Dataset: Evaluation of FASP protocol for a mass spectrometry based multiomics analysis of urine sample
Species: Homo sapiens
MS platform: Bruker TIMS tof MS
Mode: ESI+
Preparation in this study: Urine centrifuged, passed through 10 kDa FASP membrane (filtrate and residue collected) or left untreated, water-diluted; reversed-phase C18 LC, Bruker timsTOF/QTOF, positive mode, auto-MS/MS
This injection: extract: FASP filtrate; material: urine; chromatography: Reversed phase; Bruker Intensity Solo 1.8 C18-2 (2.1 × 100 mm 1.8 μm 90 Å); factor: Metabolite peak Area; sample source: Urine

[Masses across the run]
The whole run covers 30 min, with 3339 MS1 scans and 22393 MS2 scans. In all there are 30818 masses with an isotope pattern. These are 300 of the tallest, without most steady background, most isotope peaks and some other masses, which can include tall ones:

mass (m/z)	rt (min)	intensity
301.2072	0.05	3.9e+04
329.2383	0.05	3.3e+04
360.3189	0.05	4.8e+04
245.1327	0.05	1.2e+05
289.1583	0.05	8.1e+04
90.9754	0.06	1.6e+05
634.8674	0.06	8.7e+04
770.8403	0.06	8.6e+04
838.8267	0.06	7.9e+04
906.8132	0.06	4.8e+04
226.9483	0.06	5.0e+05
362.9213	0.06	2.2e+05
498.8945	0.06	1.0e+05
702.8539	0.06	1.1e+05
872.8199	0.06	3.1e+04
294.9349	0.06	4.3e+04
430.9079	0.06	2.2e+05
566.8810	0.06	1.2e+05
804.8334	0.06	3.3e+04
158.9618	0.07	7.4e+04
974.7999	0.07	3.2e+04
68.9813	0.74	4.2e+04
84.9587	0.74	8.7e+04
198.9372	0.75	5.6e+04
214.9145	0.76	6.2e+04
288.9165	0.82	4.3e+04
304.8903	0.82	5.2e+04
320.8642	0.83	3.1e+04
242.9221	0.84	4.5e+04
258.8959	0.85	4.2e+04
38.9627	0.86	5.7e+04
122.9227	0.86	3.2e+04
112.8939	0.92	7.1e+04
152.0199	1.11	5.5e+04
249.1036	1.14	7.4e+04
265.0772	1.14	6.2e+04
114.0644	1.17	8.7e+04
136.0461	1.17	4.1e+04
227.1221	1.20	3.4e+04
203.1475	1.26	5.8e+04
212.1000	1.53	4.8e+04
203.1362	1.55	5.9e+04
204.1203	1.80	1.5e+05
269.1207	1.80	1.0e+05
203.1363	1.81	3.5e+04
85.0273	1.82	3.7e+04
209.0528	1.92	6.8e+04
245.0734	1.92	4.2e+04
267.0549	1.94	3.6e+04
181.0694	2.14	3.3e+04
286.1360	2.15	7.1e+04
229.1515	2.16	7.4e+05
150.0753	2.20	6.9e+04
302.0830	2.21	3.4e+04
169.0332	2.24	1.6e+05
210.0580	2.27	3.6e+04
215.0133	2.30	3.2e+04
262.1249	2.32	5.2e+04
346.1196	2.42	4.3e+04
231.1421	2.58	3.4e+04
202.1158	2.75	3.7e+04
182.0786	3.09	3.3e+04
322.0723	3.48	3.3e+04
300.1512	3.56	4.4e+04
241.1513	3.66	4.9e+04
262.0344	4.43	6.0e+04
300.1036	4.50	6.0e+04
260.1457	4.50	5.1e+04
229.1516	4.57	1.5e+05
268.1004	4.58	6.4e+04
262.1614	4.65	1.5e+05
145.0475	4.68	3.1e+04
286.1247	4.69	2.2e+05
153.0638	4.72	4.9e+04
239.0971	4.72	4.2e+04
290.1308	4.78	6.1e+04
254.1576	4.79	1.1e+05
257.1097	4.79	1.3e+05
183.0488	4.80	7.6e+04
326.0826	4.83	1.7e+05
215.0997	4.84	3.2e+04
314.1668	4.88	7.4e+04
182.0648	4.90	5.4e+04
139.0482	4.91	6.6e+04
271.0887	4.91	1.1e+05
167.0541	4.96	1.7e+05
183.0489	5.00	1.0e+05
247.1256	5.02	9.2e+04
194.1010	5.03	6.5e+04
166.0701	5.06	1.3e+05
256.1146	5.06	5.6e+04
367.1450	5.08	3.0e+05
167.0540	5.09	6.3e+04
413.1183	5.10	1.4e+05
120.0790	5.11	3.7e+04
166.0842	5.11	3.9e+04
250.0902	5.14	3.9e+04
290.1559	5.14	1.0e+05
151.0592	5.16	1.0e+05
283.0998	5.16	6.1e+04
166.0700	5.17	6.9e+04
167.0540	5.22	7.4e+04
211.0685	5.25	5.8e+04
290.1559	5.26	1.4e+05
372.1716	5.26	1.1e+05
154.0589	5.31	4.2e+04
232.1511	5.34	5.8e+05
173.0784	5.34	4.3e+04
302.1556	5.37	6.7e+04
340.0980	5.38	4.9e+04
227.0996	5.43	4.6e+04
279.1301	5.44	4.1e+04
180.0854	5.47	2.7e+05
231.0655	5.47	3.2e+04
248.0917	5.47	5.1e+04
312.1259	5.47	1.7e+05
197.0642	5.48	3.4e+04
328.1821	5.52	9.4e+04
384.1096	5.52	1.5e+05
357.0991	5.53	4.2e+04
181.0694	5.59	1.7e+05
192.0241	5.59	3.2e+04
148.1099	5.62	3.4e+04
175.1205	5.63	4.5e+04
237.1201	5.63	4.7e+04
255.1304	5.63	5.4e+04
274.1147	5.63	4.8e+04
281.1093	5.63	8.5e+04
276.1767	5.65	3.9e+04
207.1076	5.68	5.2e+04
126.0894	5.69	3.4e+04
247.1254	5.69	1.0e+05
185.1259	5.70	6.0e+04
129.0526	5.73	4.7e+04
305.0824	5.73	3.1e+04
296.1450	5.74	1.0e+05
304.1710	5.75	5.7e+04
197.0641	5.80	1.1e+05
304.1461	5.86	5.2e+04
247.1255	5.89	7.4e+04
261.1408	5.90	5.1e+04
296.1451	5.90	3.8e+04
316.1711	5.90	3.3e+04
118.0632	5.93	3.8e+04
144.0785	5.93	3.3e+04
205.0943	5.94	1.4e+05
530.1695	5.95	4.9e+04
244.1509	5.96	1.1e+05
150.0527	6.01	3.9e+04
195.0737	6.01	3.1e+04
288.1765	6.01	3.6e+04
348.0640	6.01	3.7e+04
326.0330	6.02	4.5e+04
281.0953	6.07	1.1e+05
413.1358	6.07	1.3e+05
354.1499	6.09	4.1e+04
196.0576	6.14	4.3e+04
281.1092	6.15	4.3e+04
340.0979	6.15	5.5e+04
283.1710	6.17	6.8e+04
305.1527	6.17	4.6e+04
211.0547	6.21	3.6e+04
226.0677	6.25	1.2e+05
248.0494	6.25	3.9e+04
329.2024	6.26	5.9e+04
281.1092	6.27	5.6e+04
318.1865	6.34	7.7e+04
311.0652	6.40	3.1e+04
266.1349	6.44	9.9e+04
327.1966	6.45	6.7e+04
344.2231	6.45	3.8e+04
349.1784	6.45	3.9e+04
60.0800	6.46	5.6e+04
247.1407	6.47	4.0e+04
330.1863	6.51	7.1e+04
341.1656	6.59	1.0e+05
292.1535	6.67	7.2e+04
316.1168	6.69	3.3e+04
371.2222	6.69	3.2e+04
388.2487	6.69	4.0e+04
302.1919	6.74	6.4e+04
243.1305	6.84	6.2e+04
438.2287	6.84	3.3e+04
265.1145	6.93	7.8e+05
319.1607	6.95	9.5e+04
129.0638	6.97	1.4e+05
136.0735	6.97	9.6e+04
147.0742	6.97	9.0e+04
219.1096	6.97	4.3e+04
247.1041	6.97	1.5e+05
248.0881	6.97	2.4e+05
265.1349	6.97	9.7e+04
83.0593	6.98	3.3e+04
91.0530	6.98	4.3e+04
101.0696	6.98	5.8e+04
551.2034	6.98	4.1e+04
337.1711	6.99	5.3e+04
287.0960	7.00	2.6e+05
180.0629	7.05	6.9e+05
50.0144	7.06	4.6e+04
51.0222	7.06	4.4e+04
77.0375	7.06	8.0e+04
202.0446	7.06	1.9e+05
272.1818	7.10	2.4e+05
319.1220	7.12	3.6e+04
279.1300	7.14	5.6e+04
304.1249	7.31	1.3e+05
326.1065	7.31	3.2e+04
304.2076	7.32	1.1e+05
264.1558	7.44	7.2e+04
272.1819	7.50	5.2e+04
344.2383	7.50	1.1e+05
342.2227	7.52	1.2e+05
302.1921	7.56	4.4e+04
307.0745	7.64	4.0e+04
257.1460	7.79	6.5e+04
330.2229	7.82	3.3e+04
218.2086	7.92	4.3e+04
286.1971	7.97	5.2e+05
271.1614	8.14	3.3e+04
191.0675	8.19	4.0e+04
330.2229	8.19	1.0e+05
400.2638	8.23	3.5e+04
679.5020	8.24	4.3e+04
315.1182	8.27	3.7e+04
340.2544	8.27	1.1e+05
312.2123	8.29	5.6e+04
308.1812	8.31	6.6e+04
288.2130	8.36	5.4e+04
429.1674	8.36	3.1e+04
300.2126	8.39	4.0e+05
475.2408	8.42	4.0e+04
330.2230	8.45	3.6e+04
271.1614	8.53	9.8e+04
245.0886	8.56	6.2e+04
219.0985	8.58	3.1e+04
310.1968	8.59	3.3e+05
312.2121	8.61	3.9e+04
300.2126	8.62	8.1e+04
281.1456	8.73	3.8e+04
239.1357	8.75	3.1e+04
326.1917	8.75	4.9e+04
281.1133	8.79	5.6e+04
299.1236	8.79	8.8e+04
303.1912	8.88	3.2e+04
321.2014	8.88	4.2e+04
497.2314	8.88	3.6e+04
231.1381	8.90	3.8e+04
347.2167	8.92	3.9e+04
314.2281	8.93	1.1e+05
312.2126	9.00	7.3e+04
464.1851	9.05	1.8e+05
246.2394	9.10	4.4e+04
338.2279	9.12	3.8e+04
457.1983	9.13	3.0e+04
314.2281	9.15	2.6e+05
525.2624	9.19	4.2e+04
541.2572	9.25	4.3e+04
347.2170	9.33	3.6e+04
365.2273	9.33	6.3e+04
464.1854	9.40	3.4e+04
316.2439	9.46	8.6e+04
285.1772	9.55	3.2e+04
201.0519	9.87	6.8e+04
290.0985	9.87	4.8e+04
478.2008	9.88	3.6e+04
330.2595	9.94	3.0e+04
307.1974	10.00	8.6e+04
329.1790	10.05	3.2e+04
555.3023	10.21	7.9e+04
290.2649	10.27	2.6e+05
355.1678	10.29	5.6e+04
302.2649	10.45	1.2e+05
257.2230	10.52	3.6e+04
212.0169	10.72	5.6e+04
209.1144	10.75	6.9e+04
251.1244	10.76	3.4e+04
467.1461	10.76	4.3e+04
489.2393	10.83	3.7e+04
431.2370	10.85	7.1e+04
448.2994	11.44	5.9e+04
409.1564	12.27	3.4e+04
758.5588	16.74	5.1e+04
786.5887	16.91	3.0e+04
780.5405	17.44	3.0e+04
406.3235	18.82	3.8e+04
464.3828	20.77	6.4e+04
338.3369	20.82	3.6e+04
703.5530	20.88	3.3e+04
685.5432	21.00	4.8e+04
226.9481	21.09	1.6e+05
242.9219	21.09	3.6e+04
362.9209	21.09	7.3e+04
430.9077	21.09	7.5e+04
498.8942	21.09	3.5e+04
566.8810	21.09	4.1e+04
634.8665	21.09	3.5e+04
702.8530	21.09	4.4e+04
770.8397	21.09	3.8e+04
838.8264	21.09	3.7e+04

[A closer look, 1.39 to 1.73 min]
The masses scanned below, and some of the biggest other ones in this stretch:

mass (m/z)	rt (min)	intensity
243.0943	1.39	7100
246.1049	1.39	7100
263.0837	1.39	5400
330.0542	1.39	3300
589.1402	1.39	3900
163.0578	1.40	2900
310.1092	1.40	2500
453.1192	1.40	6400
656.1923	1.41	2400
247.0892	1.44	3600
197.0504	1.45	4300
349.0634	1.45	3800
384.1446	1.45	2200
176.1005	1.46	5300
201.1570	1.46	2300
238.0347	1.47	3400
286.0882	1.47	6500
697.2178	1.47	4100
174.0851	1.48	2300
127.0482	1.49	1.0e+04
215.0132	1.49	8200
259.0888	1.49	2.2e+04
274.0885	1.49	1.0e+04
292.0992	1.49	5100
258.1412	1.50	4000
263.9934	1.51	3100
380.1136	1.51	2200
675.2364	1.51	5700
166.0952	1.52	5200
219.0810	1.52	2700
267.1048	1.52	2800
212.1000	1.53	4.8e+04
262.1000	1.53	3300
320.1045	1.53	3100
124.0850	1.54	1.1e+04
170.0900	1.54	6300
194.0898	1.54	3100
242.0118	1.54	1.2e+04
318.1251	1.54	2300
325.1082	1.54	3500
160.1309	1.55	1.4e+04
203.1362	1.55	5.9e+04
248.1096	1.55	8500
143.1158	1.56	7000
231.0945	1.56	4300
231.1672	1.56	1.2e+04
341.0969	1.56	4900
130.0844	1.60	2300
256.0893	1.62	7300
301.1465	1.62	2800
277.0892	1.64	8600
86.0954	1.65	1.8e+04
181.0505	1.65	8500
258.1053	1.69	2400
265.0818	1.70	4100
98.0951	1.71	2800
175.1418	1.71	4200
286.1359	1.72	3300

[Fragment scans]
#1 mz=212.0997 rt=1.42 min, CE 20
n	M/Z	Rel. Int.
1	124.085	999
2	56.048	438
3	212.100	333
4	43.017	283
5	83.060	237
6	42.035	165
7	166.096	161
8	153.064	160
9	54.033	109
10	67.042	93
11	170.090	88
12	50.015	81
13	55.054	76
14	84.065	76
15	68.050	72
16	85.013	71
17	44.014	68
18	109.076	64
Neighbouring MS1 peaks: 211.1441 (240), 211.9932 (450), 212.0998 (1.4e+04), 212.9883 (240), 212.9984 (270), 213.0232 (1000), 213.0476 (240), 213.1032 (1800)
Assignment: Composition C9H14N3O3+; not identified further. Estimated probability 1.00. Class: Carboxylic acids and derivatives.
Fragment ions: 42.035 = C2H4N+ loss of C7H10N2O3 | 43.017 = C2H3O+ loss of C7H11N3O2 | 44.014 = CH2NO+ loss of C8H12N2O2 | 54.033 = C3H4N+ loss of C6H10N2O3 | 55.054 = C4H7+ loss of C5H7N3O3 | 56.048 = C3H6N+ loss of C6H8N2O3 | 68.050 = C4H6N+ loss of C5H8N2O3 | 83.060 = C4H7N2+ loss of C5H7NO3 | 109.076 = C6H9N2+ loss of C3H5NO3 | 124.085 = C6H10N3+ loss of C3H4O3 | 153.064 = C7H9N2O2+ loss of C2H5NO | 166.096 = C8H12N3O+ loss of CH2O2 | 170.090 = C7H12N3O2+ loss of C2H2O | 212.100 = precursor

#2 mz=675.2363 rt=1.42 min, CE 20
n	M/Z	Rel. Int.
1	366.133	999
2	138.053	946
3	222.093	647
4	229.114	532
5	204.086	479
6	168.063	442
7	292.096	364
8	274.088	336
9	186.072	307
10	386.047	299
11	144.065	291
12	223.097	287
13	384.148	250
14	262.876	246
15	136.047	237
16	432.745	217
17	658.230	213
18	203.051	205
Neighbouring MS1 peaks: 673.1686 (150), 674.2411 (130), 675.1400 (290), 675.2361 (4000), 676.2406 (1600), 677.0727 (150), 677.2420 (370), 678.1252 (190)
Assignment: [M+H]+ of C25H42N2O19: 6'-SLN, CC(=O)NC1C(O)OC(CO)C(OC2OC(COC3(C(=O)O)CC(O)C(NC(C)=O)C(C(O)C(O)CO)O3)C(O)C(O)C2O)C1O, or an isomer much like it. Estimated probability 0.98. Class: Organooxygen compounds.
Fragment ions: 138.053 = C7H8NO2+ | 144.065 = C6H10NO3+ | 168.063 = C8H10NO3+ | 203.051 = C3H11N2O8+ | 204.086 = C8H14NO5+ | 292.096 = C18H14NO3+ | 384.148 = C14H26NO11+
Possible structures for C25H42N2O19 [M+H]+ (probability): 6'-SLN, CC(=O)NC1C(O)OC(CO)C(OC2OC(COC3(C(=O)O)CC(O)C(NC(C)=O)C(C(O)C(O)CO)O3)C(O)C(O)C2O)C1O 0.25 | Adgggg, CC(=O)NC1C(O)CC(OC2C(O)C(CO)OC(OC3C(O)C(CO)OC(O)C3NC(C)=O)C2O)(C(=O)O)OC1C(O)C(O)CO 0.07 | 3'-SLN, CC(=O)NC1C(O)OC(CO)C(OC2OC(CO)C(O)C(OC3(C(=O)O)CC(O)C(NC(C)=O)C(C(O)C(O)CO)O3)C2O)C1O 0.04 | not listed 0.64

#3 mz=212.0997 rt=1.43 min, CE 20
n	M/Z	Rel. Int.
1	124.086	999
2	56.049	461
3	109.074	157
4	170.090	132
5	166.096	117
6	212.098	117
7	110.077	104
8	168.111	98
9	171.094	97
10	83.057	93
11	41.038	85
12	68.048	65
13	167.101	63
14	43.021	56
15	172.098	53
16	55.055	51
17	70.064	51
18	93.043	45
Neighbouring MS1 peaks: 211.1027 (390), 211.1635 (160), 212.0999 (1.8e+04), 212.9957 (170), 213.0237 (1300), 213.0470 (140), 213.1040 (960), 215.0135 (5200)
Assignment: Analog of N-Acetylhistidine (CC(=O)NC(Cc1c[nH]cn1)C(=O)O); mass difference +14.0157, +CH2. (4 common, 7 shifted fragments) That gives C9H13N3O3 ([M+H]+). Treat the relationship as a lead only.
Fragment ions: 41.038 = C3H5+ loss of C6H9N3O3 | 55.055 = C4H7+ loss of C5H7N3O3 | 56.049 = C3H6N+ loss of C6H8N2O3 | 68.048 = C4H6N+ loss of C5H8N2O3 | 70.064 = C4H8N+ loss of C5H6N2O3 | 93.043 = C5H5N2+ loss of C4H9NO3 | 109.074 = C6H9N2+ loss of C3H5NO3 | 124.086 = C6H10N3+ loss of C3H4O3 | 166.096 = C8H12N3O+ loss of CH2O2 | 170.090 = C7H12N3O2+ loss of C2H2O

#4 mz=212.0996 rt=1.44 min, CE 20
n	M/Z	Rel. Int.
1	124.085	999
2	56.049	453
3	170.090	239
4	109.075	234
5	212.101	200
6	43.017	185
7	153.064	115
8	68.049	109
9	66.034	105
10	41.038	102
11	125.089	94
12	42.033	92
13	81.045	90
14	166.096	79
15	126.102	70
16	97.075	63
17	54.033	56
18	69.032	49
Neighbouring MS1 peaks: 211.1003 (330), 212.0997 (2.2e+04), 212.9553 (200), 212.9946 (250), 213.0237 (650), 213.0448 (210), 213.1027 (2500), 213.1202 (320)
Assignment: Ion C9H14N3O3+, likely [M+H]+ of C9H13N3O3; structure open. Estimated probability 0.97. Class: Carboxylic acids and derivatives.
Fragment ions: 41.038 = C3H5+ loss of C6H9N3O3 | 42.033 = C2H4N+ loss of C7H10N2O3 | 43.017 = C2H3O+ loss of C7H11N3O2 | 54.033 = C3H4N+ loss of C6H10N2O3 | 56.049 = C3H6N+ loss of C6H8N2O3 | 66.034 = C4H4N+ loss of C5H10N2O3 | 68.049 = C4H6N+ loss of C5H8N2O3 | 69.032 = C4H5O+ loss of C5H9N3O2 | 81.045 = C4H5N2+ loss of C5H9NO3 | 97.075 = C5H9N2+ loss of C4H5NO3 | 109.075 = C6H9N2+ loss of C3H5NO3 | 124.085 = C6H10N3+ loss of C3H4O3 | 126.102 = C6H12N3+ loss of C3H2O3 | 153.064 = C7H9N2O2+ loss of C2H5NO | 166.096 = C8H12N3O+ loss of CH2O2 | 170.090 = C7H12N3O2+ loss of C2H2O | 212.101 = precursor
Possible structures for C9H13N3O3 [M+H]+ (probability): N-Acetyl-1-methyl-histidine, CC(=O)NC(Cc1cn(C)cn1)C(=O)O 0.33 | N-Acetyl-3-methylhistidine, CC(=O)NC(Cc1cncn1C)C(=O)O 0.04 | not listed 0.63

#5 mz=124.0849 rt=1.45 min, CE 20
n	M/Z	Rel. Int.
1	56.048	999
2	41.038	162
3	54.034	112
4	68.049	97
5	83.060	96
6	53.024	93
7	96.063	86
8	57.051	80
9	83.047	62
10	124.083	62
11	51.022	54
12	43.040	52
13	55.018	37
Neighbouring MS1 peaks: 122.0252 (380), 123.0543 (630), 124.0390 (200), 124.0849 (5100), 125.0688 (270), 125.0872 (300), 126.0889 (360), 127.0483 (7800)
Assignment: Comes out with scan 3, which has this ion among its fragments, so it may be a piece broken off in the ion source. From this scan alone: Composition C6H10N3+; not identified further. May be an in-source fragment. Estimated probability 0.91.
Fragment ions: 41.038 = C3H5+ loss of C3H5N3 | 51.022 = C4H3+ loss of C2H7N3 | 54.034 = C3H4N+ loss of C3H6N2 | 56.048 = C3H6N+ loss of C3H4N2 | 68.049 = C4H6N+ loss of C2H4N2 | 83.060 = C4H7N2+ loss of C2H3N

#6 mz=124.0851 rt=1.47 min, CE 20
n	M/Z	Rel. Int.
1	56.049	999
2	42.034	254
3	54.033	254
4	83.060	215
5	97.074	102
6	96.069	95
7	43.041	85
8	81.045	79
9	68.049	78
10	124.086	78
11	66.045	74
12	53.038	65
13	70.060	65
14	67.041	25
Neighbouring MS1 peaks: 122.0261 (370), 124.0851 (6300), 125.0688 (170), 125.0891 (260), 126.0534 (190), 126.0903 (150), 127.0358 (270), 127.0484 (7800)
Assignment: Elutes with scan 3, which has this ion among its fragments, so it may be a piece formed before the scan. Going by this scan only: Ion C6H10N3+, likely [M+H]+ of C6H9N3; structure open. Estimated probability 0.97.
Fragment ions: 42.034 = C2H4N+ loss of C4H6N2 | 53.038 = C4H5+ loss of C2H5N3 | 54.033 = C3H4N+ loss of C3H6N2 | 56.049 = C3H6N+ loss of C3H4N2 | 68.049 = C4H6N+ loss of C2H4N2 | 81.045 = C4H5N2+ loss of C2H5N | 83.060 = C4H7N2+ loss of C2H3N | 97.074 = C5H9N2+ loss of HCN | 124.086 = precursor

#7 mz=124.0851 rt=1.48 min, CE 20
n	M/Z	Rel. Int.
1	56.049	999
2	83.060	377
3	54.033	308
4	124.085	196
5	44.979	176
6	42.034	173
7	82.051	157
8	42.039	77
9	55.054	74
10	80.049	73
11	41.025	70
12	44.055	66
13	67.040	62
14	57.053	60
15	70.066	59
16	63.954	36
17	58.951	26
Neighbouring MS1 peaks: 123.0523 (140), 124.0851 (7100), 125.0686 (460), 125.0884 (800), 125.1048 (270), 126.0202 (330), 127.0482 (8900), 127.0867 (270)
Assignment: Elutes with scan 3, which has this ion among its fragments, so it may be a piece formed before the scan. From this scan alone: Composition C6H10N3+; not identified further. Estimated probability 1.00.
Fragment ions: 42.034 = C2H4N+ loss of C4H6N2 | 54.033 = C3H4N+ loss of C3H6N2 | 55.054 = C4H7+ loss of C2H3N3 | 56.049 = C3H6N+ loss of C3H4N2 | 70.066 = C4H8N+ loss of C2H2N2 | 80.049 = C5H6N+ loss of CH4N2 | 83.060 = C4H7N2+ loss of C2H3N | 124.085 = precursor

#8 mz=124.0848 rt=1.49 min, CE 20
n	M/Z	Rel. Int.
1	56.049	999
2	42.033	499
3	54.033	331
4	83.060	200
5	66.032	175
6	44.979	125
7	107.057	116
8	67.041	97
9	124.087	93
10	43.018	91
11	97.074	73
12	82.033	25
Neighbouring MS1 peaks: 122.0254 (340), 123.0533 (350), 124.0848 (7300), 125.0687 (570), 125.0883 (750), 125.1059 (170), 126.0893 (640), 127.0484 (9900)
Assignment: Comes out with scan 3, whose fragments include this mass, so it may be a piece broken off in the ion source. Going by this scan only: Level 3: related to the [M+H]+ ion of 2,3,5-Trimethylpyrazine, Cc1cnc(C)c(C)n1, with +N -CH (+0.9952 Da). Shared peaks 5, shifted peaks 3. Formula C6H9N3, [M+H]+. The scaffold is a hypothesis.
Fragment ions: 42.033 = C2H4N+ loss of C4H6N2 | 54.033 = C3H4N+ loss of C3H6N2 | 56.049 = C3H6N+ loss of C3H4N2 | 66.032 = C4H4N+ loss of C2H6N2 | 83.060 = C4H7N2+ loss of C2H3N | 97.074 = C5H9N2+ loss of HCN | 124.087 = precursor

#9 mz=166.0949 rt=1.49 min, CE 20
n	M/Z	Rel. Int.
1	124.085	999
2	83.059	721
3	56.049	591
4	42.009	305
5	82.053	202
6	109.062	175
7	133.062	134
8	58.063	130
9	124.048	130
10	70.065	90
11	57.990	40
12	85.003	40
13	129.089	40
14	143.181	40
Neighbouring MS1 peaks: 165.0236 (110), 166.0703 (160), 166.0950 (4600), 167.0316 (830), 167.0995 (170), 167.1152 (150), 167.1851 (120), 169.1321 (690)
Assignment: Elutes with scan 3, which has this ion among its fragments, so it may be a piece broken off in the ion source. From this scan alone: Best ion formula, uncertain: C8H12N3O+. This scan alone may not settle the call. Estimated probability 0.78.
Fragment ions: 56.049 = C3H6N+ loss of C5H6N2O | 58.063 = C3H8N+ loss of C5H4N2O | 70.065 = C4H8N+ loss of C4H4N2O | 83.059 = C4H7N2+ loss of C4H5NO | 124.048 = C5H6N3O+ loss of C3H6 | 124.085 = C6H10N3+ loss of C2H2O

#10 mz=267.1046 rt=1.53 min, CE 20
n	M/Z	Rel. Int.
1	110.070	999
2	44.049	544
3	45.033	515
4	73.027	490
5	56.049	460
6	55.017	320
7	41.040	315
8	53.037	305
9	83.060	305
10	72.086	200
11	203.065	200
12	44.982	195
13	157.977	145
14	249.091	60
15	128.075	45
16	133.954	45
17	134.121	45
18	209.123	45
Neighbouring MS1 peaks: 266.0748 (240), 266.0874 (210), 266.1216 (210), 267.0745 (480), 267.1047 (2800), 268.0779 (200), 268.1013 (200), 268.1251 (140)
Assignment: Fragments with one fitting formula: 73.027 C3H5O2+, 56.049 C3H6N+, 55.017 C3H3O+, 45.033 C2H5O+, 44.049 C2H6N+, 41.040 C3H5+. Tentative formulas, best first: C9H16N4NaO4+, score 0.11.

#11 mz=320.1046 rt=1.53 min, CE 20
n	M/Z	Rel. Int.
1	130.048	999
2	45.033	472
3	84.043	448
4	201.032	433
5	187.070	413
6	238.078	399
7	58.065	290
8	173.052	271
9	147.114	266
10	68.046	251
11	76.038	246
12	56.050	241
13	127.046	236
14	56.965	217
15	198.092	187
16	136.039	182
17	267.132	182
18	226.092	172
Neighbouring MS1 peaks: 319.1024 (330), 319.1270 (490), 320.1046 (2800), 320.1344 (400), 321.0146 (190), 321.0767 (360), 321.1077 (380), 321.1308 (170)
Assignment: Fragments with one fitting formula: 76.038 C2H6NO2+, 58.065 C3H8N+, 56.050 C3H6N+, 45.033 C2H5O+.

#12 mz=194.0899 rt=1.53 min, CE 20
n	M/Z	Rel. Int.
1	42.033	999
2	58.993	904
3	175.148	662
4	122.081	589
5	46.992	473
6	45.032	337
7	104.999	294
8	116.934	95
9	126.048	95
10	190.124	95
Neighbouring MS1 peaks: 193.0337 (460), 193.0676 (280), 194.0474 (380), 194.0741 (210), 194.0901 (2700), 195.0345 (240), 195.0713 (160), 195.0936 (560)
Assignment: Best ion formula, uncertain: C9H12N3O2+. Another ion of the same compound would help confirm this.

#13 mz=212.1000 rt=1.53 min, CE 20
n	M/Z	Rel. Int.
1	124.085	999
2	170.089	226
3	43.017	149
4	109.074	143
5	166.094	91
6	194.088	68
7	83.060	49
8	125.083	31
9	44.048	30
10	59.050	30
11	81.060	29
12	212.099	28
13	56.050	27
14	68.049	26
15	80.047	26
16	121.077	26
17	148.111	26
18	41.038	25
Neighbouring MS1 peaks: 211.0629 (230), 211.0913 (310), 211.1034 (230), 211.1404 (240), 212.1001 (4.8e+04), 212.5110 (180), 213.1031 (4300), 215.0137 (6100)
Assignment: Composition C9H14N3O3+; not identified further. Estimated probability 1.00. Class: Carboxylic acids and derivatives.
Fragment ions: 43.017 = C2H3O+ loss of C7H11N3O2 | 83.060 = C4H7N2+ loss of C5H7NO3 | 109.074 = C6H9N2+ loss of C3H5NO3 | 124.085 = C6H10N3+ loss of C3H4O3 | 170.089 = C7H12N3O2+ loss of C2H2O

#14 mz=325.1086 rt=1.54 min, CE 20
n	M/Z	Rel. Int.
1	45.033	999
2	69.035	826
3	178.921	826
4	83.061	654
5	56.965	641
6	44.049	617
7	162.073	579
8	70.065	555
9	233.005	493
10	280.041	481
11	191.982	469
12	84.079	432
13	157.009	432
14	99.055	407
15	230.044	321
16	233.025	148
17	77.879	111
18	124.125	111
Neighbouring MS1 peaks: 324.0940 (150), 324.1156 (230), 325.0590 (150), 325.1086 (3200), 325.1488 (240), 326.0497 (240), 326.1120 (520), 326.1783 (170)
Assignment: Fragments with one fitting formula: 99.055 C4H7N2O+, 84.079 C5H10N+, 83.061 C4H7N2+, 70.065 C4H8N+, 45.033 C2H5O+, 44.049 C2H6N+. Commonly read as 84.079 (lysine or pipecolate immonium), 70.065 (proline immonium), though other structures fit.

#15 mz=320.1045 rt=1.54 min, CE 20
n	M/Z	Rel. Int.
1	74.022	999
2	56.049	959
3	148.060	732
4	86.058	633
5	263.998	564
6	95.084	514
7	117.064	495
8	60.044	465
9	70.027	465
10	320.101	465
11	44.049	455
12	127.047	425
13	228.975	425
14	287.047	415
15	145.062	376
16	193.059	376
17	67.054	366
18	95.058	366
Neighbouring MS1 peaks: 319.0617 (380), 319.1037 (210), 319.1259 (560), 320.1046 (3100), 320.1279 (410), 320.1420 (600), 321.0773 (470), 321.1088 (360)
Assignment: Fragments with one fitting formula: 86.058 C4H8NO+, 74.022 C2H4NO2+, 70.027 C3H4NO+, 60.044 C2H6NO+, 56.049 C3H6N+, 44.049 C2H6N+.

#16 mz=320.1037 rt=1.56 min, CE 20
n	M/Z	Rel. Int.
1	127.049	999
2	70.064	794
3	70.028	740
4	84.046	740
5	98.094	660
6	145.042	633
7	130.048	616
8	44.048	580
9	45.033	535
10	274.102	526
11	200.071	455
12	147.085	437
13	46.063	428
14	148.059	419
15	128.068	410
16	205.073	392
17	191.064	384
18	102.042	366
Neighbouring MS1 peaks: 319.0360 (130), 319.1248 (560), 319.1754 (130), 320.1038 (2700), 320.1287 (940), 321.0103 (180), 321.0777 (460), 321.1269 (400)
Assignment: Formula C15H17N3O3S ([M+H]+), rings plus double bonds: 9. No structure assigned.
Fragment ions: 44.048 = C2H6N+ | 45.033 = C2H5O+ | 46.063 = C2H8N+ | 70.028 = C3H4NO+ | 70.064 = C4H8N+ | 98.094 = C6H12N+ | 127.049 = C5H7N2O2+ loss of C10H11NOS | 128.068 = C6H10NO2+ loss of C9H8N2OS | 130.048 = C5H8NO3+ loss of C10H10N2S | 145.042 = C5H9N2OS+ loss of C10H9NO2 | 191.064 = C10H11N2S+ loss of C5H7NO3 | 205.073 = C14H9N2+ | 274.102 = C14H16N3OS+ loss of CH2O2

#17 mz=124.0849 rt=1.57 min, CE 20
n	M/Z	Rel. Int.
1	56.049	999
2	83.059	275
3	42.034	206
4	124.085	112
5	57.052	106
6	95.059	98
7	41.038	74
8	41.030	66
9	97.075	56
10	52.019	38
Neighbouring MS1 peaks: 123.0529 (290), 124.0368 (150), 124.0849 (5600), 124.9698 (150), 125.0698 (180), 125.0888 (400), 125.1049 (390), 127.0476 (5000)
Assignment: Comes out with scan 3, which has this ion among its fragments, so it may be a piece broken off in the ion source. From this scan alone: Ion C6H10N3+, likely [M+H]+ of C6H9N3; structure open. Estimated probability 0.95.
Fragment ions: 41.038 = C3H5+ loss of C3H5N3 | 42.034 = C2H4N+ loss of C4H6N2 | 56.049 = C3H6N+ loss of C3H4N2 | 83.059 = C4H7N2+ loss of C2H3N | 95.059 = C5H7N2+ loss of CH3N | 97.075 = C5H9N2+ loss of HCN | 124.085 = precursor

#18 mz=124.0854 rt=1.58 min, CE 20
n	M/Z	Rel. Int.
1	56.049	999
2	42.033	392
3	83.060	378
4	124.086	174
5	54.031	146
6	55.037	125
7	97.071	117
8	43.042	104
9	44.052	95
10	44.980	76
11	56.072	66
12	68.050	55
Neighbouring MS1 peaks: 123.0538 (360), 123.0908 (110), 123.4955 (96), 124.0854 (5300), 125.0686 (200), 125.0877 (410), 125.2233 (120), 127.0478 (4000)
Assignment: Comes out with scan 3, which has this ion among its fragments, so it may be a piece broken off in the ion source. Going by this scan only: Composition C6H10N3+; not identified further. Estimated probability 1.00.
Fragment ions: 42.033 = C2H4N+ loss of C4H6N2 | 56.049 = C3H6N+ loss of C3H4N2 | 68.050 = C4H6N+ loss of C2H4N2 | 83.060 = C4H7N2+ loss of C2H3N | 124.086 = precursor

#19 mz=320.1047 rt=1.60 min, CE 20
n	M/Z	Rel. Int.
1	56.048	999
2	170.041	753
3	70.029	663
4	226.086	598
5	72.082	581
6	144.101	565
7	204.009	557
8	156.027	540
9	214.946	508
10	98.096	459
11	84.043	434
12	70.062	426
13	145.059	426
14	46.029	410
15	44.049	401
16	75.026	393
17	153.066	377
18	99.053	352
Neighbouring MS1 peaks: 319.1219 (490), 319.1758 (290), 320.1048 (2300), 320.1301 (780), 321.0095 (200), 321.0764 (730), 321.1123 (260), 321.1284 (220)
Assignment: Fragments with one fitting formula: 145.059 C5H9N2O3+, 98.096 C6H12N+, 72.082 C4H10N+, 70.029 C3H4NO+, 56.048 C3H6N+, 44.049 C2H6N+.

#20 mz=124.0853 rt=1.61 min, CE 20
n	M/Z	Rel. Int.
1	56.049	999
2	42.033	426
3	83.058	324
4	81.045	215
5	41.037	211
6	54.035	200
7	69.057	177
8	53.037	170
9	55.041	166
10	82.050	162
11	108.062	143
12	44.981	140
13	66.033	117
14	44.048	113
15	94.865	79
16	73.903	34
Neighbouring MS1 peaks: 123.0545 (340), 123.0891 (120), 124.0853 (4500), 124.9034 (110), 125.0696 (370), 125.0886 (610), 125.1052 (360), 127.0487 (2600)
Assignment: Comes out with scan 3, which has this ion among its fragments, so it may be a piece broken off in the ion source. Without that clue: Composition C6H10N3+; not identified further. Estimated probability 1.00.
Fragment ions: 41.037 = C3H5+ loss of C3H5N3 | 42.033 = C2H4N+ loss of C4H6N2 | 44.048 = C2H6N+ loss of C4H4N2 | 53.037 = C4H5+ loss of C2H5N3 | 54.035 = C3H4N+ loss of C3H6N2 | 56.049 = C3H6N+ loss of C3H4N2 | 66.033 = C4H4N+ loss of C2H6N2 | 81.045 = C4H5N2+ loss of C2H5N | 83.058 = C4H7N2+ loss of C2H3N

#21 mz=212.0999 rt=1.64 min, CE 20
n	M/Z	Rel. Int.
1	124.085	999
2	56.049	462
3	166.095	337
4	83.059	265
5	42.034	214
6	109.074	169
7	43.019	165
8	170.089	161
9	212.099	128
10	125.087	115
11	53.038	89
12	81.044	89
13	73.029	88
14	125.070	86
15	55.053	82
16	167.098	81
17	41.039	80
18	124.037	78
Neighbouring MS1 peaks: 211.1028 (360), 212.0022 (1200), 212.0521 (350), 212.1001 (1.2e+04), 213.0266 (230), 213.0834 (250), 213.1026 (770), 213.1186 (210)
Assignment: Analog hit: N-Acetylhistidine | CC(=O)NC(Cc1c[nH]cn1)C(=O)O | [M+H]+ | delta +14.0157 | +CH2. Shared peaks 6, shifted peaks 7. That gives C9H13N3O3 ([M+H]+). Treat the relationship as a lead only.
Fragment ions: 41.039 = C3H5+ loss of C6H9N3O3 | 42.034 = C2H4N+ loss of C7H10N2O3 | 43.019 = C2H3O+ loss of C7H11N3O2 | 55.053 = C4H7+ loss of C5H7N3O3 | 56.049 = C3H6N+ loss of C6H8N2O3 | 81.044 = C4H5N2+ loss of C5H9NO3 | 83.059 = C4H7N2+ loss of C5H7NO3 | 109.074 = C6H9N2+ loss of C3H5NO3 | 124.085 = C6H10N3+ loss of C3H4O3 | 166.095 = C8H12N3O+ loss of CH2O2

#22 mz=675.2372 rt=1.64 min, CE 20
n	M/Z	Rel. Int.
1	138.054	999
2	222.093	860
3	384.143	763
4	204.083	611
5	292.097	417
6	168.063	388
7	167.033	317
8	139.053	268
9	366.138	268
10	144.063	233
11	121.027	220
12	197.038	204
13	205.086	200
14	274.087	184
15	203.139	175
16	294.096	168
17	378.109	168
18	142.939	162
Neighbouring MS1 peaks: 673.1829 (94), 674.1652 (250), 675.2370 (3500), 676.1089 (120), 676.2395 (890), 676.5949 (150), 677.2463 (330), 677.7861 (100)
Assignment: [M+H]+ of C25H42N2O19: 6'-SLN, CC(=O)NC1C(O)OC(CO)C(OC2OC(COC3(C(=O)O)CC(O)C(NC(C)=O)C(C(O)C(O)CO)O3)C(O)C(O)C2O)C1O, or an isomer much like it. Estimated probability 0.98. Class: Organooxygen compounds.
Fragment ions: 121.027 = C7H5O2+ | 138.054 = C7H8NO2+ | 139.053 = C11H7+ | 144.063 = C6H10NO3+ | 167.033 = C8H7O4+ | 203.139 = C9H19N2O3+ | 204.083 = C8H14NO5+ | 222.093 = C15H12NO+ | 274.087 = C18H12NO2+ | 292.097 = C18H14NO3+ | 294.096 = C14H16NO6+ | 366.138 = C14H24NO10+
Possible structures for C25H42N2O19 [M+H]+ (probability): 6'-SLN, CC(=O)NC1C(O)OC(CO)C(OC2OC(COC3(C(=O)O)CC(O)C(NC(C)=O)C(C(O)C(O)CO)O3)C(O)C(O)C2O)C1O 0.14 | Adgggg, CC(=O)NC1C(O)CC(OC2C(O)C(CO)OC(OC3C(O)C(CO)OC(O)C3NC(C)=O)C2O)(C(=O)O)OC1C(O)C(O)CO 0.06 | CC(=O)NC1C(O)OC(COC2(C(=O)O)CC(O)C(NC(C)=O)C(C(O)C(O)CO)O2)C(OC2OC(CO)C(O)C(O)C2O)C1O 0.03 | not listed 0.77

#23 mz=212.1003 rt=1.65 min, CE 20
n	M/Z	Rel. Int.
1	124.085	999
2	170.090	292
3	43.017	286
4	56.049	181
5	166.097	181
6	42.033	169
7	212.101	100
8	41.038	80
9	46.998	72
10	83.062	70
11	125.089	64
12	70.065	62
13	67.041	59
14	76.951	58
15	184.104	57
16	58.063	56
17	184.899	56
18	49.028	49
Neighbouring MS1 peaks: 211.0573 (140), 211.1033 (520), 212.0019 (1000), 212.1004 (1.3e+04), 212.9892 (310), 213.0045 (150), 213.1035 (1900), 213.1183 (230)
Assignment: Ion C9H14N3O3+, likely [M+H]+ of C9H13N3O3; structure open. Estimated probability 0.95. Class: Carboxylic acids and derivatives.
Fragment ions: 41.038 = C3H5+ loss of C6H9N3O3 | 42.033 = C2H4N+ loss of C7H10N2O3 | 43.017 = C2H3O+ loss of C7H11N3O2 | 49.028 = CH5O2+ loss of C8H9N3O | 56.049 = C3H6N+ loss of C6H8N2O3 | 58.063 = C3H8N+ loss of C6H6N2O3 | 70.065 = C4H8N+ loss of C5H6N2O3 | 124.085 = C6H10N3+ loss of C3H4O3 | 166.097 = C8H12N3O+ loss of CH2O2 | 170.090 = C7H12N3O2+ loss of C2H2O | 212.101 = precursor
Possible structures for C9H13N3O3 [M+H]+ (probability): N-Acetyl-1-methyl-histidine, CC(=O)NC(Cc1cn(C)cn1)C(=O)O 0.33 | N-Acetyl-3-methylhistidine, CC(=O)NC(Cc1cncn1C)C(=O)O 0.04 | not listed 0.63

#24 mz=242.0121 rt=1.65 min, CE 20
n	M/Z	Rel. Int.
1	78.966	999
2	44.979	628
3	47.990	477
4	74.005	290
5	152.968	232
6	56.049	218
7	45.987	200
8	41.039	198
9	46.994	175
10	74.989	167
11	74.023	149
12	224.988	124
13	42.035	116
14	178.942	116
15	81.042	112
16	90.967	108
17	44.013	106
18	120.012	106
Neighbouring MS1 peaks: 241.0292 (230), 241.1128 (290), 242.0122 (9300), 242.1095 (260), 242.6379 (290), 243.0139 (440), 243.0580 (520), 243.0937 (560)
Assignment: Ion C6H12NO5S2+, likely [M+H]+ of C6H11NO5S2; structure open. Estimated probability 0.95. Class: Carboxylic acids and derivatives.
Fragment ions: 41.039 = C3H5+ | 42.035 = C2H4N+ loss of C4H8O5S2 | 44.013 = CH2NO+ loss of C5H10O4S2 | 44.979 = CHS+ loss of C5H11NO5S | 46.994 = CH3S+ loss of C5H9NO5S | 56.049 = C3H6N+ loss of C3H6O5S2 | 74.005 = C2H4NS+ loss of C4H8O5S | 74.023 = C2H4NO2+ loss of C4H8O3S2 | 74.989 = C2H3OS+ loss of C4H9NO4S | 78.966 = CH3S2+ loss of C5H9NO5 | 90.967 = C2H3S2+ loss of C4H9NO5 | 120.012 = C3H6NO2S+ loss of C3H6O3S | 152.968 = C3H5O3S2+ loss of C3H7NO2 | 224.988 = C6H9O5S2+ loss of NH3
Possible structures for C6H11NO5S2 [M+H]+ (probability): 3-Mercaptolactate-cysteine disulfide, NC(CSSCC(O)C(=O)O)C(=O)O 0.33 | not listed 0.67

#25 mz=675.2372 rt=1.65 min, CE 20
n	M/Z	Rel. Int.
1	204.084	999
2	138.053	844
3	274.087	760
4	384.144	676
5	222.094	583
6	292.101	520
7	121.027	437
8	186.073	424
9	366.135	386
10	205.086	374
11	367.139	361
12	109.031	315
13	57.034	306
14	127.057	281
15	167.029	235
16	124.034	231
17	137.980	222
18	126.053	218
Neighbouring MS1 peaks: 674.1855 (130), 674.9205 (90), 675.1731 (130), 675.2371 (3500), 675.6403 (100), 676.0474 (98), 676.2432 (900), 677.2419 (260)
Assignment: [M+H]+ of C25H42N2O19: 6'-SLN, CC(=O)NC1C(O)OC(CO)C(OC2OC(COC3(C(=O)O)CC(O)C(NC(C)=O)C(C(O)C(O)CO)O3)C(O)C(O)C2O)C1O, or an isomer much like it. Estimated probability 0.98. Class: Organooxygen compounds.
Fragment ions: 57.034 = C3H5O+ | 121.027 = C7H5O2+ | 126.053 = C6H8NO2+ | 138.053 = C7H8NO2+ | 167.029 = C3H7N2O6+ | 186.073 = C8H12NO4+ | 204.084 = C8H14NO5+ | 222.094 = C8H16NO6+ | 274.087 = C18H12NO2+ | 292.101 = C11H18NO8+ | 384.144 = C14H26NO11+
Possible structures for C25H42N2O19 [M+H]+ (probability): 6'-SLN, CC(=O)NC1C(O)OC(CO)C(OC2OC(COC3(C(=O)O)CC(O)C(NC(C)=O)C(C(O)C(O)CO)O3)C(O)C(O)C2O)C1O 0.25 | Adgggg, CC(=O)NC1C(O)CC(OC2C(O)C(CO)OC(OC3C(O)C(CO)OC(O)C3NC(C)=O)C2O)(C(=O)O)OC1C(O)C(O)CO 0.13 | 3'-SLN, CC(=O)NC1C(O)OC(CO)C(OC2OC(CO)C(O)C(OC3(C(=O)O)CC(O)C(NC(C)=O)C(C(O)C(O)CO)O3)C2O)C1O 0.05 | not listed 0.57

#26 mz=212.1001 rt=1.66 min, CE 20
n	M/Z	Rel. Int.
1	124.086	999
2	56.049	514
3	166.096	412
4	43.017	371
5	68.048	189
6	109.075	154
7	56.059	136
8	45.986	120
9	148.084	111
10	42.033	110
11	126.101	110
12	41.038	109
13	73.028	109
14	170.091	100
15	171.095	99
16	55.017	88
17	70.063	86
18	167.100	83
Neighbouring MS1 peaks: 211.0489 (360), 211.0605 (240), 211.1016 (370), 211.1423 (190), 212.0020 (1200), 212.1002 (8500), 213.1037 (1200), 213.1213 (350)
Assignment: Ion C9H14N3O3+, likely [M+H]+ of C9H13N3O3; structure open. Estimated probability 0.95. Class: Carboxylic acids and derivatives.
Fragment ions: 41.038 = C3H5+ loss of C6H9N3O3 | 42.033 = C2H4N+ loss of C7H10N2O3 | 43.017 = C2H3O+ loss of C7H11N3O2 | 55.017 = C3H3O+ loss of C6H11N3O2 | 56.049 = C3H6N+ loss of C6H8N2O3 | 68.048 = C4H6N+ loss of C5H8N2O3 | 70.063 = C4H8N+ loss of C5H6N2O3 | 73.028 = C3H5O2+ loss of C6H9N3O | 109.075 = C6H9N2+ loss of C3H5NO3 | 124.086 = C6H10N3+ loss of C3H4O3 | 126.101 = C6H12N3+ loss of C3H2O3 | 166.096 = C8H12N3O+ loss of CH2O2 | 170.091 = C7H12N3O2+ loss of C2H2O
Possible structures for C9H13N3O3 [M+H]+ (probability): N-Acetyl-1-methyl-histidine, CC(=O)NC(Cc1cn(C)cn1)C(=O)O 0.33 | N-Acetyl-3-methylhistidine, CC(=O)NC(Cc1cncn1C)C(=O)O 0.04 | not listed 0.63

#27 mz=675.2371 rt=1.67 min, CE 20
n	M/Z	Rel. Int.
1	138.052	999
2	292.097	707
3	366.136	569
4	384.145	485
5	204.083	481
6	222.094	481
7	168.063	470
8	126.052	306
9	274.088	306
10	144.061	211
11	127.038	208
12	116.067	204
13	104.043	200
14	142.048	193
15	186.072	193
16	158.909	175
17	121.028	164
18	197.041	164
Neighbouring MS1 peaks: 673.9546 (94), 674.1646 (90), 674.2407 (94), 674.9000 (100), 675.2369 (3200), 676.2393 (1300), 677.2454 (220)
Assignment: [M+H]+ of C25H42N2O19: 6'-SLN, CC(=O)NC1C(O)OC(CO)C(OC2OC(COC3(C(=O)O)CC(O)C(NC(C)=O)C(C(O)C(O)CO)O3)C(O)C(O)C2O)C1O, or an isomer much like it. Estimated probability 0.99. Class: Organooxygen compounds.
Fragment ions: 121.028 = C7H5O2+ | 127.038 = C6H7O3+ | 142.048 = C6H8NO3+ | 168.063 = C8H10NO3+ | 222.094 = C8H16NO6+ | 292.097 = C18H14NO3+ | 366.136 = C14H24NO10+ | 384.145 = C14H26NO11+
Possible structures for C25H42N2O19 [M+H]+ (probability): 6'-SLN, CC(=O)NC1C(O)OC(CO)C(OC2OC(COC3(C(=O)O)CC(O)C(NC(C)=O)C(C(O)C(O)CO)O3)C(O)C(O)C2O)C1O 0.14 | Adgggg, CC(=O)NC1C(O)CC(OC2C(O)C(CO)OC(OC3C(O)C(CO)OC(O)C3NC(C)=O)C2O)(C(=O)O)OC1C(O)C(O)CO 0.06 | CC(=O)NC1C(O)OC(COC2(C(=O)O)CC(O)C(NC(C)=O)C(C(O)C(O)CO)O2)C(OC2OC(CO)C(O)C(O)C2O)C1O 0.04 | 3'-SLN, CC(=O)NC1C(O)OC(CO)C(OC2OC(CO)C(O)C(OC3(C(=O)O)CC(O)C(NC(C)=O)C(C(O)C(O)CO)O3)C2O)C1O 0.03 | not listed 0.73

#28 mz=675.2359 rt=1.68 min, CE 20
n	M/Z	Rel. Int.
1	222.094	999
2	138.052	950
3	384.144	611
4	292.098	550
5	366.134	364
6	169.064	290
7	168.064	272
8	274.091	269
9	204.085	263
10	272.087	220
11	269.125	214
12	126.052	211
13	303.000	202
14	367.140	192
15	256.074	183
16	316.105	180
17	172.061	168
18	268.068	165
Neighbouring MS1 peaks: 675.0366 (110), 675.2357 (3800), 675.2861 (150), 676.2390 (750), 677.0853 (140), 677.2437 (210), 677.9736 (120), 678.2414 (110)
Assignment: [M+H]+ of C25H42N2O19: 6'-SLN, CC(=O)NC1C(O)OC(CO)C(OC2OC(COC3(C(=O)O)CC(O)C(NC(C)=O)C(C(O)C(O)CO)O3)C(O)C(O)C2O)C1O, or an isomer much like it. Estimated probability 1.00. Class: Organooxygen compounds.
Fragment ions: 126.052 = C6H8NO2+ | 168.064 = C8H10NO3+ | 169.064 = C12H9O+ | 172.061 = C7H10NO4+ | 204.085 = C8H14NO5+ | 222.094 = C8H16NO6+ | 256.074 = C18H10NO+ | 269.125 = C16H17N2O2+ | 274.091 = C11H16NO7+ | 384.144 = C14H26NO11+
Possible structures for C25H42N2O19 [M+H]+ (probability): 6'-SLN, CC(=O)NC1C(O)OC(CO)C(OC2OC(COC3(C(=O)O)CC(O)C(NC(C)=O)C(C(O)C(O)CO)O3)C(O)C(O)C2O)C1O 0.20 | Adgggg, CC(=O)NC1C(O)CC(OC2C(O)C(CO)OC(OC3C(O)C(CO)OC(O)C3NC(C)=O)C2O)(C(=O)O)OC1C(O)C(O)CO 0.05 | beta-Galp-(1->3)-[beta-Neup5Ac-(2->6)]-GalpNAc, CC(=O)NC1C(O)CC(OCC2OC(O)C(NC(C)=O)C(OC3OC(CO)C(O)C(O)C3O)C2O)(C(=O)O)OC1C(O)C(O)CO 0.05 | CC(=O)NC1C(O)CC(OCC2OC(OC3C(O)C(CO)OC(O)C3NC(C)=O)C(O)C(O)C2O)(C(=O)O)OC1C(O)C(O)CO 0.05 | CC(=O)NC1C(O)OC(COC2(C(=O)O)CC(O)C(NC(C)=O)C(C(O)C(O)CO)O2)C(OC2OC(CO)C(O)C(O)C2O)C1O 0.05 | not listed 0.60

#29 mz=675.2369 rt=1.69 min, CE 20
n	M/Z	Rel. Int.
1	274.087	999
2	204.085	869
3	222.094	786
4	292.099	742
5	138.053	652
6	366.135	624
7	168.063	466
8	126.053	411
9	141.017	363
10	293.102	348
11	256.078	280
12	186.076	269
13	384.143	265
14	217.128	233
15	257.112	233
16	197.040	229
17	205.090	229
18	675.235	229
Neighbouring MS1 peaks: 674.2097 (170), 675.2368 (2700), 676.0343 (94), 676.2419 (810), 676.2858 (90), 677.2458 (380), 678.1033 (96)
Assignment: [M+H]+ of C25H42N2O19: 6'-SLN, CC(=O)NC1C(O)OC(CO)C(OC2OC(COC3(C(=O)O)CC(O)C(NC(C)=O)C(C(O)C(O)CO)O3)C(O)C(O)C2O)C1O, or an isomer much like it. Estimated probability 1.00. Class: Organooxygen compounds.
Fragment ions: 126.053 = C6H8NO2+ | 138.053 = C7H8NO2+ | 141.017 = C6H5O4+ | 168.063 = C8H10NO3+ | 186.076 = C8H12NO4+ | 197.040 = C4H9N2O7+ | 204.085 = C8H14NO5+ | 222.094 = C8H16NO6+ | 257.112 = C11H17N2O5+ | 274.087 = C18H12NO2+ | 675.235 = precursor
Possible structures for C25H42N2O19 [M+H]+ (probability): 6'-SLN, CC(=O)NC1C(O)OC(CO)C(OC2OC(COC3(C(=O)O)CC(O)C(NC(C)=O)C(C(O)C(O)CO)O3)C(O)C(O)C2O)C1O 0.25 | Adgggg, CC(=O)NC1C(O)CC(OC2C(O)C(CO)OC(OC3C(O)C(CO)OC(O)C3NC(C)=O)C2O)(C(=O)O)OC1C(O)C(O)CO 0.08 | 3'-SLN, CC(=O)NC1C(O)OC(CO)C(OC2OC(CO)C(O)C(OC3(C(=O)O)CC(O)C(NC(C)=O)C(C(O)C(O)CO)O3)C2O)C1O 0.08 | CC(=O)NC1C(O)OC(COC2(C(=O)O)CC(O)C(NC(C)=O)C(C(O)C(O)CO)O2)C(OC2OC(CO)C(O)C(O)C2O)C1O 0.03 | not listed 0.56

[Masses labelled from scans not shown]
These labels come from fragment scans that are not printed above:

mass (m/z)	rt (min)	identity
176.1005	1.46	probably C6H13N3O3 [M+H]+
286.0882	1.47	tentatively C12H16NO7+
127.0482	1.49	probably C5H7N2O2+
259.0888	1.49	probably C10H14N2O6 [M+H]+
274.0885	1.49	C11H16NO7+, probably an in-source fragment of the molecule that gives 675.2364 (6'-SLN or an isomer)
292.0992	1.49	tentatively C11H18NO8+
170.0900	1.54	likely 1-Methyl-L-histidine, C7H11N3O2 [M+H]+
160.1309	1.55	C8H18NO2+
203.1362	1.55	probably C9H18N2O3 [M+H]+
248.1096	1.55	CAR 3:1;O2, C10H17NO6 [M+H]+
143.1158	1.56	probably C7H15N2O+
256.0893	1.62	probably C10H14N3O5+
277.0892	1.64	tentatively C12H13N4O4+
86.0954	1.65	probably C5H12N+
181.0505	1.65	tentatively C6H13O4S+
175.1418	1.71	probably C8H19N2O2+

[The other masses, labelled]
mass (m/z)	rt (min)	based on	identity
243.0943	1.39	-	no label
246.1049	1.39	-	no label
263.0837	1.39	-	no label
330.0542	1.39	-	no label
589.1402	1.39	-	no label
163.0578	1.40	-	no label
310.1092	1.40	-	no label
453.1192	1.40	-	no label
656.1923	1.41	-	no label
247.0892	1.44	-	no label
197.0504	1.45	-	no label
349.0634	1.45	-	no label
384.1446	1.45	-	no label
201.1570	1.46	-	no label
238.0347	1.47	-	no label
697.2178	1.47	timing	probably [M+Na]+ of the molecule that gives 675.2364 (6'-SLN or an isomer)
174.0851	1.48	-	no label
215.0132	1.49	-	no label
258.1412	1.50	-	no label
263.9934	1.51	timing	probably [M+Na]+ of the molecule that gives 242.0118 (C6H11NO5S2)
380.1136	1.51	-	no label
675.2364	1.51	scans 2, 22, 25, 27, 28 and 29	6'-SLN or an isomer, C25H42N2O19 [M+H]+
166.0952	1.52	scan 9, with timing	C8H12N3O+, probably an in-source fragment of the molecule that gives 212.1000 (C9H13N3O3)
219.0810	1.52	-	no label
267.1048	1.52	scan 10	no label
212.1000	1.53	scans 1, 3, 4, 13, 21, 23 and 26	probably C9H13N3O3 [M+H]+
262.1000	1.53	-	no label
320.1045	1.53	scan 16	probably C15H17N3O3S [M+H]+
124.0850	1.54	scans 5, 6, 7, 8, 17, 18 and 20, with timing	C6H10N3+, probably an in-source fragment of the molecule that gives 212.1000 (C9H13N3O3)
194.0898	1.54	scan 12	tentatively C9H12N3O2+
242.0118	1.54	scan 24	probably C6H11NO5S2 [M+H]+
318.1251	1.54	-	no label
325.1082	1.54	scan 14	no label
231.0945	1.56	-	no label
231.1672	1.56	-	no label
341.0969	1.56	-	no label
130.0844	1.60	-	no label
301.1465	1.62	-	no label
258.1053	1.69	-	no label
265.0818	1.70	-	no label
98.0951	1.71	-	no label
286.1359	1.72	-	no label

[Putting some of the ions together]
- At 1.51 min, 3 masses probably come from one molecule, 6'-SLN or an isomer (C25H42N2O19): 675.2364 [M+H]+, 697.2178 [M+Na]+ and 274.0885 fragment.
- At 1.53 min, 3 masses probably come from one molecule, C9H13N3O3: 212.1000 [M+H]+, 124.0850 fragment and 166.0952 fragment.
- At 1.54 min, 2 masses probably come from one molecule, C6H11NO5S2: 242.0118 [M+H]+ and 263.9934 [M+Na]+.